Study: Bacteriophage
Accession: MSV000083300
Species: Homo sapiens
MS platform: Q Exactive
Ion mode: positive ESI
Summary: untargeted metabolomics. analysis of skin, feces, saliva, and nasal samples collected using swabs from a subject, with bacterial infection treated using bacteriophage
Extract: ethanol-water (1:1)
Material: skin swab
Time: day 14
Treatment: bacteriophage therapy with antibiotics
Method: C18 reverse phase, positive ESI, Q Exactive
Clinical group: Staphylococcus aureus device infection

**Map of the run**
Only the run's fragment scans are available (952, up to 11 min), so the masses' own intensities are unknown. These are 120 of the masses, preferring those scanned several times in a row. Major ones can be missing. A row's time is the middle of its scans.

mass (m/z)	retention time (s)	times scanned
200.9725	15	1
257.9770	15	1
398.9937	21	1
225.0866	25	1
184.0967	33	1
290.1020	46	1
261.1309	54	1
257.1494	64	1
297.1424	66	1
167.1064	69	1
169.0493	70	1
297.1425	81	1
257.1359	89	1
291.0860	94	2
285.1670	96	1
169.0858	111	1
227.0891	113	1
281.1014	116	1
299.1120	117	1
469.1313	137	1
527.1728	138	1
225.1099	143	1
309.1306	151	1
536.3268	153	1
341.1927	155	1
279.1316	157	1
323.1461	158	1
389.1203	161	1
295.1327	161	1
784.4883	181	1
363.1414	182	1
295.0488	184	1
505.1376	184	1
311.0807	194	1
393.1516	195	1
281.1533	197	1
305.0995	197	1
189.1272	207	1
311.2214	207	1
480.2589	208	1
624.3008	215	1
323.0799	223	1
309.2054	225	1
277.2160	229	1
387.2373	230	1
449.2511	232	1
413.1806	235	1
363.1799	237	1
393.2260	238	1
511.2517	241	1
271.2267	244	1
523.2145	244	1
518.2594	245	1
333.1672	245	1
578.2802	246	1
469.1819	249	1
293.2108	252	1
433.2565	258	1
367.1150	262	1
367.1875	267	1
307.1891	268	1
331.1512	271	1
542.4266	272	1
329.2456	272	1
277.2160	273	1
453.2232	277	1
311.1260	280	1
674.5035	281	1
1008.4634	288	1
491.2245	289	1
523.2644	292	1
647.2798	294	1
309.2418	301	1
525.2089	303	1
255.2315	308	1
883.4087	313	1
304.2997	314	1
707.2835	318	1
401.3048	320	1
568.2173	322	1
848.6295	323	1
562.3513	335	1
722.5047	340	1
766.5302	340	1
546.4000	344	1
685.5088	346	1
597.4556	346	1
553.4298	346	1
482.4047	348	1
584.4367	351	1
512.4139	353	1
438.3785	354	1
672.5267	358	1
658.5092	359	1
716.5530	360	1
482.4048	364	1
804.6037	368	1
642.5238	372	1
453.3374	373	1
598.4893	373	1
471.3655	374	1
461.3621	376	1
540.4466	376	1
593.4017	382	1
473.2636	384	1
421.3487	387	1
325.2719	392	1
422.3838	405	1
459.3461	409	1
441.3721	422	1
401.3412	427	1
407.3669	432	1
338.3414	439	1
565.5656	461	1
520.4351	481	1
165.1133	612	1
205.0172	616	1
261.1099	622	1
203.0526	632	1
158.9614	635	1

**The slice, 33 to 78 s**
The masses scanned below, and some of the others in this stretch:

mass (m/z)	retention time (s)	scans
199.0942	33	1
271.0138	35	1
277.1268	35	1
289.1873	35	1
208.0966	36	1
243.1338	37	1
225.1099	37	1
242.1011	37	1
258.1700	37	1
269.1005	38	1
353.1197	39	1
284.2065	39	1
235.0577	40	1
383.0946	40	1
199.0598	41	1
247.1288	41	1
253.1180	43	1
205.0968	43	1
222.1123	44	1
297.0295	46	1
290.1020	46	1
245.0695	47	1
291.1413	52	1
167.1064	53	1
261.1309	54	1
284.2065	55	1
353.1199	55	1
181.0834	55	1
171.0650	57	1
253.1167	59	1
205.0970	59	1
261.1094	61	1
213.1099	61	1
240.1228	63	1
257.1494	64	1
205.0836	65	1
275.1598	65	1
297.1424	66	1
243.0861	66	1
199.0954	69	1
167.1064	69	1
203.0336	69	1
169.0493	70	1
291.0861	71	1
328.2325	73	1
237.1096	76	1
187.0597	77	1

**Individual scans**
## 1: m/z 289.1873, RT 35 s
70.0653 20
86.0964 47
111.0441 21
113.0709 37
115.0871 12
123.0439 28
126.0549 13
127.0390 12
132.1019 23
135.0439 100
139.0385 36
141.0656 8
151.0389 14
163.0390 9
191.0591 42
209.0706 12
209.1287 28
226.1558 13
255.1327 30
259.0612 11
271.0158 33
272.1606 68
Likely formula C12H24N4O4 ([M+H]+, ion C12H25N4O4+). This scan alone may not settle the call.
Peak formulas, by exact mass:
- m/z 70.0653 C4H8N+
- m/z 86.0964 C5H12N+
- m/z 111.0441 C6H7O2+
- m/z 113.0709 C5H9N2O+
- m/z 115.0871 C5H11N2O+
- m/z 123.0439 C7H7O2+
- m/z 126.0549 C6H8NO2+
- m/z 127.0390 C6H7O3+
- m/z 132.1019 C6H14NO2+
- m/z 135.0439 C8H7O2+
- m/z 139.0385 C7H7O3+
- m/z 141.0656 C6H9N2O2+
- m/z 151.0389 C8H7O3+
- m/z 209.1287 C11H17N2O2+
- m/z 226.1558 C11H20N3O2+
- m/z 272.1606 C12H22N3O4+

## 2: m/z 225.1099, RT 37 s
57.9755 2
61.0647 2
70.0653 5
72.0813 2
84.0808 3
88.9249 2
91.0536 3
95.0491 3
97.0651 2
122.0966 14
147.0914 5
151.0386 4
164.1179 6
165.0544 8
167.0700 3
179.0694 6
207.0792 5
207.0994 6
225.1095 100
Mass differences fit H2O to 207.0994, C2H6O to 179.0694. Small ions: 164.1179 C9H14N3+, 151.0386 C8H7O3+, 147.0914 C9H11N2+, 122.0966 C8H12N+, 97.0651 C6H9O+, 91.0536 C7H7+, 84.0808 C5H10N+, 70.0653 C4H8N+, 61.0647 C3H9O+. Formula: undetermined. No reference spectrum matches.

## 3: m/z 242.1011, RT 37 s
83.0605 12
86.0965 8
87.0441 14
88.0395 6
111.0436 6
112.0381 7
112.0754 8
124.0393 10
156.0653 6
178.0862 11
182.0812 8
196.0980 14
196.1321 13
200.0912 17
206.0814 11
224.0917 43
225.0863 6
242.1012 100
Mass differences fit H2O to 224.0917, C2H2O to 200.0912, C2H4O2 to 182.0812, CH2O2 + H2O to 178.0862. Small ions: 156.0653 C7H10NO3+, 124.0393 C6H6NO2+, 112.0754 C6H10NO+, 111.0436 C6H7O2+, 88.0395 C3H6NO2+, 87.0441 C4H7O2+, 86.0965 C5H12N+, 83.0605 C4H7N2+. Formula: undetermined. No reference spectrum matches.

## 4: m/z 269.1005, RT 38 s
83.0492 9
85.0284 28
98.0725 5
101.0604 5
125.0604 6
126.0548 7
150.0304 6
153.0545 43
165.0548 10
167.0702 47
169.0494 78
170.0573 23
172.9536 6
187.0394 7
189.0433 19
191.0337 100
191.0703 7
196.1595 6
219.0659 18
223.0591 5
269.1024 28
Small ions: 169.0494 C8H9O4+, 153.0545 C8H9O3+, 126.0548 C6H8NO2+, 85.0284 C4H5O2+, 83.0492 C5H7O+. Formula: undetermined. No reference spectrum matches.

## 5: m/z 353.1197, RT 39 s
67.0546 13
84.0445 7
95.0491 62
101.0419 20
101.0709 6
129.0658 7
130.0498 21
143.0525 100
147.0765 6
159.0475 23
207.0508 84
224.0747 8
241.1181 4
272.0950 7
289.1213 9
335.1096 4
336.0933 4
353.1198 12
Likely formula C13H24N2O5S2 ([M+H]+, ion C13H25N2O5S2+). Likely class: Carboxylic acids and derivatives.
Peak formulas, by exact mass:
- m/z 67.0546 C5H7+
- m/z 84.0445 C4H6NO+
- m/z 95.0491 C6H7O+
- m/z 101.0419 C5H9S+
- m/z 101.0709 C4H9N2O+
- m/z 129.0658 C5H9N2O2+
- m/z 130.0498 C5H8NO3+
- m/z 143.0525 C7H11OS+
- m/z 147.0765 C5H11N2O3+
- m/z 159.0475 C7H11O2S+
- m/z 207.0508 C8H15O2S2+
- m/z 224.0747 C11H14NO2S+
- m/z 241.1181 C11H17N2O4+
- m/z 272.0950 C12H18NO4S+
- m/z 289.1213 C12H21N2O4S+
- m/z 335.1096 C13H23N2O4S2+
- m/z 336.0933 C13H22NO5S2+
- m/z 353.1198 C13H25N2O5S2+ (precursor)

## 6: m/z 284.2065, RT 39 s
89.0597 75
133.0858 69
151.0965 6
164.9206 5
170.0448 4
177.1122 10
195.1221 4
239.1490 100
[M+NH4]+ of C12H26O6; best candidate, uncertain: 3,6,9,12,15-Pentaoxaheptadecan-1-ol, CCOCCOCCOCCOCCOCCO. Likely class: Organooxygen compounds.
Candidates for C12H26O6 [M+NH4]+, with the chance of each:
- 3,6,9,12,15-Pentaoxaheptadecan-1-ol, CCOCCOCCOCCOCCOCCO 0.55
- none of these 0.45
Peak formulas, by exact mass:
- m/z 89.0597 C4H9O2+
- m/z 133.0858 C6H13O3+
- m/z 151.0965 C6H15O4+
- m/z 195.1221 C8H19O5+
- m/z 239.1490 C10H23O6+

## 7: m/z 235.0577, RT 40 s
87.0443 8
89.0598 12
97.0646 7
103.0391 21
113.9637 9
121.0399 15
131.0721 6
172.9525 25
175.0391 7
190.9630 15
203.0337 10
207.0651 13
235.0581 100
Ion formula probably C10H12NaO5+. This ion alone may not settle the call.

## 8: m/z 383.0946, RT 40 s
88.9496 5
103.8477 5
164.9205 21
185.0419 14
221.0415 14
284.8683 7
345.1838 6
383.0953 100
The ion is C15H20NaO10+. This scan alone may not settle the call.

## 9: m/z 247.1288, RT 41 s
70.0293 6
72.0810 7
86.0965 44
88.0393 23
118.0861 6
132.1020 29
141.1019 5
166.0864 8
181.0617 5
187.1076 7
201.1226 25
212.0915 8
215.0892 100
Likely formula C10H18N2O5 ([M+H]+, ion C10H19N2O5+). Likely class: Carboxylic acids and derivatives.
Candidates for C10H18N2O5 [M+H]+, with the chance of each:
- Asp-Ile, CCC(C)C(NC(=O)C(N)CC(=O)O)C(=O)O 0.16
- aspartylleucine, CC(C)CC(NC(=O)C(N)CC(=O)O)C(=O)O 0.10
- none of these 0.74
Peak formulas, by exact mass:
- m/z 70.0293 C3H4NO+
- m/z 72.0810 C4H10N+
- m/z 86.0965 C5H12N+
- m/z 88.0393 C3H6NO2+
- m/z 118.0861 C5H12NO2+
- m/z 132.1020 C6H14NO2+
- m/z 141.1019 C7H13N2O+
- m/z 166.0864 C9H12NO2+
- m/z 187.1076 C8H15N2O3+
- m/z 201.1226 C9H17N2O3+
- m/z 212.0915 C10H14NO4+

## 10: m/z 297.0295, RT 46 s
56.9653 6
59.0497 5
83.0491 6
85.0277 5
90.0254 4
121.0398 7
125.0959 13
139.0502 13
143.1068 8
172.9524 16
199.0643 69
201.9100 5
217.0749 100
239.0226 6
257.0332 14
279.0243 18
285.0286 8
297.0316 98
Small ions: 139.0502 C6H7N2O2+, 83.0491 C5H7O+. Formula: undetermined. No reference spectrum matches.

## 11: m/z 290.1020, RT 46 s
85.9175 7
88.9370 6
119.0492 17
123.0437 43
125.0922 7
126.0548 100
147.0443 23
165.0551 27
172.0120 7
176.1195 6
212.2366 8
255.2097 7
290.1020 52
Likely formula C15H15NO5 ([M+H]+, ion C15H16NO5+).
Peak formulas, by exact mass:
- m/z 119.0492 C8H7O+
- m/z 123.0437 C7H7O2+
- m/z 126.0548 C6H8NO2+
- m/z 147.0443 C9H7O2+
- m/z 165.0551 C9H9O3+
- m/z 290.1020 C15H16NO5+ (precursor)

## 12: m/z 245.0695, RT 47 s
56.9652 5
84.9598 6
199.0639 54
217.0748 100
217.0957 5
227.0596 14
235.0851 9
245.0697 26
Reads as metal adduct ion.

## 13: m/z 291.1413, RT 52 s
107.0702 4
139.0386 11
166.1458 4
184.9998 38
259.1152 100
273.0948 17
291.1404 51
Mass differences fit CH4O to 259.1152. Formula: undetermined. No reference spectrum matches.

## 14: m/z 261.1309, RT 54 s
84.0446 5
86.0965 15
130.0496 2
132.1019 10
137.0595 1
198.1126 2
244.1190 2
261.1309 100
Small ions: 132.1019 C6H14NO2+, 86.0965 C5H12N+, 84.0446 C4H6NO+. Formula: undetermined. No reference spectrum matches.

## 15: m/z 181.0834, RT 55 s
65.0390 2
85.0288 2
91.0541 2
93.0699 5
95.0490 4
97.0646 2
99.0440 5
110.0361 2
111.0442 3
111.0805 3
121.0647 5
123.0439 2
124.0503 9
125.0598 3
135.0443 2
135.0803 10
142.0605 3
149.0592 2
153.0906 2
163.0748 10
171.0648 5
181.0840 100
Small ions: 142.0605 C5H8N3O2+, 125.0598 C7H9O2+, 124.0503 C5H6N3O+, 123.0439 C7H7O2+, 111.0805 C7H11O+, 111.0442 C6H7O2+, 99.0440 C5H7O2+, 97.0646 C6H9O+, 85.0288 C4H5O2+. Formula: undetermined. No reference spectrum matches.

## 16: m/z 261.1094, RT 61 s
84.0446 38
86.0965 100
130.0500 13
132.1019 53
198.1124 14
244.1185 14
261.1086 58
Small ions: 132.1019 C6H14NO2+, 130.0500 C5H8NO3+, 86.0965 C5H12N+, 84.0446 C4H6NO+. Formula: undetermined. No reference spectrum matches.

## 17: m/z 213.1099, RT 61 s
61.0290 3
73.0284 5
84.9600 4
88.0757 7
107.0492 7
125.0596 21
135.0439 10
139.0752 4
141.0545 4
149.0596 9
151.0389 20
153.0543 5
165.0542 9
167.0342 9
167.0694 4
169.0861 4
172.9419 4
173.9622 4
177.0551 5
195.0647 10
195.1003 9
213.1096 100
Ion formula probably C9H18NaO4+. This spectrum alone may not be enough to confirm it.

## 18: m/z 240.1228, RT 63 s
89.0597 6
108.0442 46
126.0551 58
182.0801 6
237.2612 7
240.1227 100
Likely formula C12H17NO4 ([M+H]+, ion C12H18NO4+).
Candidates for C12H17NO4 [M+H]+, with the chance of each:
- Nc1ccc2c(c1)OCCOCCOCCO2 0.12
- none of these 0.88
Peak formulas, by exact mass:
- m/z 89.0597 C4H9O2+
- m/z 108.0442 C6H6NO+
- m/z 126.0551 C6H8NO2+
- m/z 240.1227 C12H18NO4+ (precursor)

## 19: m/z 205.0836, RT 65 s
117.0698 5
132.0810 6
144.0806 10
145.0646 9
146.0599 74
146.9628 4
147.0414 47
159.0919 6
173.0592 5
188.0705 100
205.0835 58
Ion formula probably C10H14NaO3+. This scan alone may not settle the call. Much of the strong signal is not assigned to this ion.

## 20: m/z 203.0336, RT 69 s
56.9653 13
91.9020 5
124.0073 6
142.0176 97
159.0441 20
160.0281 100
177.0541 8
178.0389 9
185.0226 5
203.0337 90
Reads as calcium adduct ion (CaC5H11N2O4+).

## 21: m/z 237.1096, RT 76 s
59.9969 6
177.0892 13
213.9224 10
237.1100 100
Ion formula probably C11H18NaO4+.
Candidates for C11H18O4 [M+Na]+, with the chance of each:
- 4-acetoxy-2-hydroxy-2,6,6-trimethylcyclohexanone, CC(=O)OC1CC(C)(C)C(=O)C(C)(O)C1 0.07
- [(Z)-7-acetyloxyhept-4-enyl] acetate, CC(=O)OCCC=CCCCOC(C)=O 0.04
- none of these 0.89
Peak formulas, by exact mass:
- m/z 177.0892 C9H14NaO2+
- m/z 237.1100 C11H18NaO4+ (precursor)

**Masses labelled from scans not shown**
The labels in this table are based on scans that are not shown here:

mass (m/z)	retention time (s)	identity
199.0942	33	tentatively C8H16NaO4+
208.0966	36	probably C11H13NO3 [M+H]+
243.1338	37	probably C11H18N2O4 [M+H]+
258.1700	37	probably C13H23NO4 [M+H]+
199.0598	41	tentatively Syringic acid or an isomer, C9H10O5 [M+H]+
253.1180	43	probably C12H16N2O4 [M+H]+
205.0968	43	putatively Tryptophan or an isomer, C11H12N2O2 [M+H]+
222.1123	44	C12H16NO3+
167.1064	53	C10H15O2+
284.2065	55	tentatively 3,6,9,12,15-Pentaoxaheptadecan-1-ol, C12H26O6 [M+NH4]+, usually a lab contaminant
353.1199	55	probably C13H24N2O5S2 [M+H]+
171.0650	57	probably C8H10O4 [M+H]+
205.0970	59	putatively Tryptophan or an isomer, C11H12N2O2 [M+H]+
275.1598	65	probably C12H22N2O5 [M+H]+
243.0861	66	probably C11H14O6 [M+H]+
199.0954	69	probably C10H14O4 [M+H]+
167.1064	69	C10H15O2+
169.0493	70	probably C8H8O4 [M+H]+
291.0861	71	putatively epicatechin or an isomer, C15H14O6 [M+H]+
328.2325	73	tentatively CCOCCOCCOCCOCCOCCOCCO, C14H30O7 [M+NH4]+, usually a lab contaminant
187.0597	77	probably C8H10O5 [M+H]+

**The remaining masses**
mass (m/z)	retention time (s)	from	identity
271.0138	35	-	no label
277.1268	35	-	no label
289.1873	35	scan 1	probably C12H24N4O4 [M+H]+
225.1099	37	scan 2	no label
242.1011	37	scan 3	no label
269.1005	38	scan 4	no label
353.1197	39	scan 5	probably C13H24N2O5S2 [M+H]+
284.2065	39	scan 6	tentatively 3,6,9,12,15-Pentaoxaheptadecan-1-ol, C12H26O6 [M+NH4]+, usually a lab contaminant
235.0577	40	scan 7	tentatively C10H12NaO5+
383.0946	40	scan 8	probably C15H20NaO10+
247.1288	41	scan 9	probably C10H18N2O5 [M+H]+
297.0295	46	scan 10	no label
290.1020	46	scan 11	probably C15H15NO5 [M+H]+
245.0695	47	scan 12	probably a metal adduct ion
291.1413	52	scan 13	no label
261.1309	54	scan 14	no label
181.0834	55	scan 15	no label
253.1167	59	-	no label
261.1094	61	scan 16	no label
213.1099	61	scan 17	tentatively C9H18NaO4+
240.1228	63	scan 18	probably C12H17NO4 [M+H]+
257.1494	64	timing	probably [M+NH4]+ of the molecule that gives 240.1228 (C12H17NO4)
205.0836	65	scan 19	tentatively C10H14NaO3+ (the spectrum may be mixed)
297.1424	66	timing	probably [M+Na]+ of the molecule that gives 275.1598 (C12H22N2O5)
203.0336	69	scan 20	probably a calcium adduct ion
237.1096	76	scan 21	tentatively C11H18NaO4+

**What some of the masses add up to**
- At 63 s, 2 masses probably come from one molecule, C12H17NO4: 240.1228 [M+H]+ and 257.1494 [M+NH4]+.
- At 65 s, 2 masses probably come from one molecule, C12H22N2O5: 275.1598 [M+H]+ and 297.1424 [M+Na]+.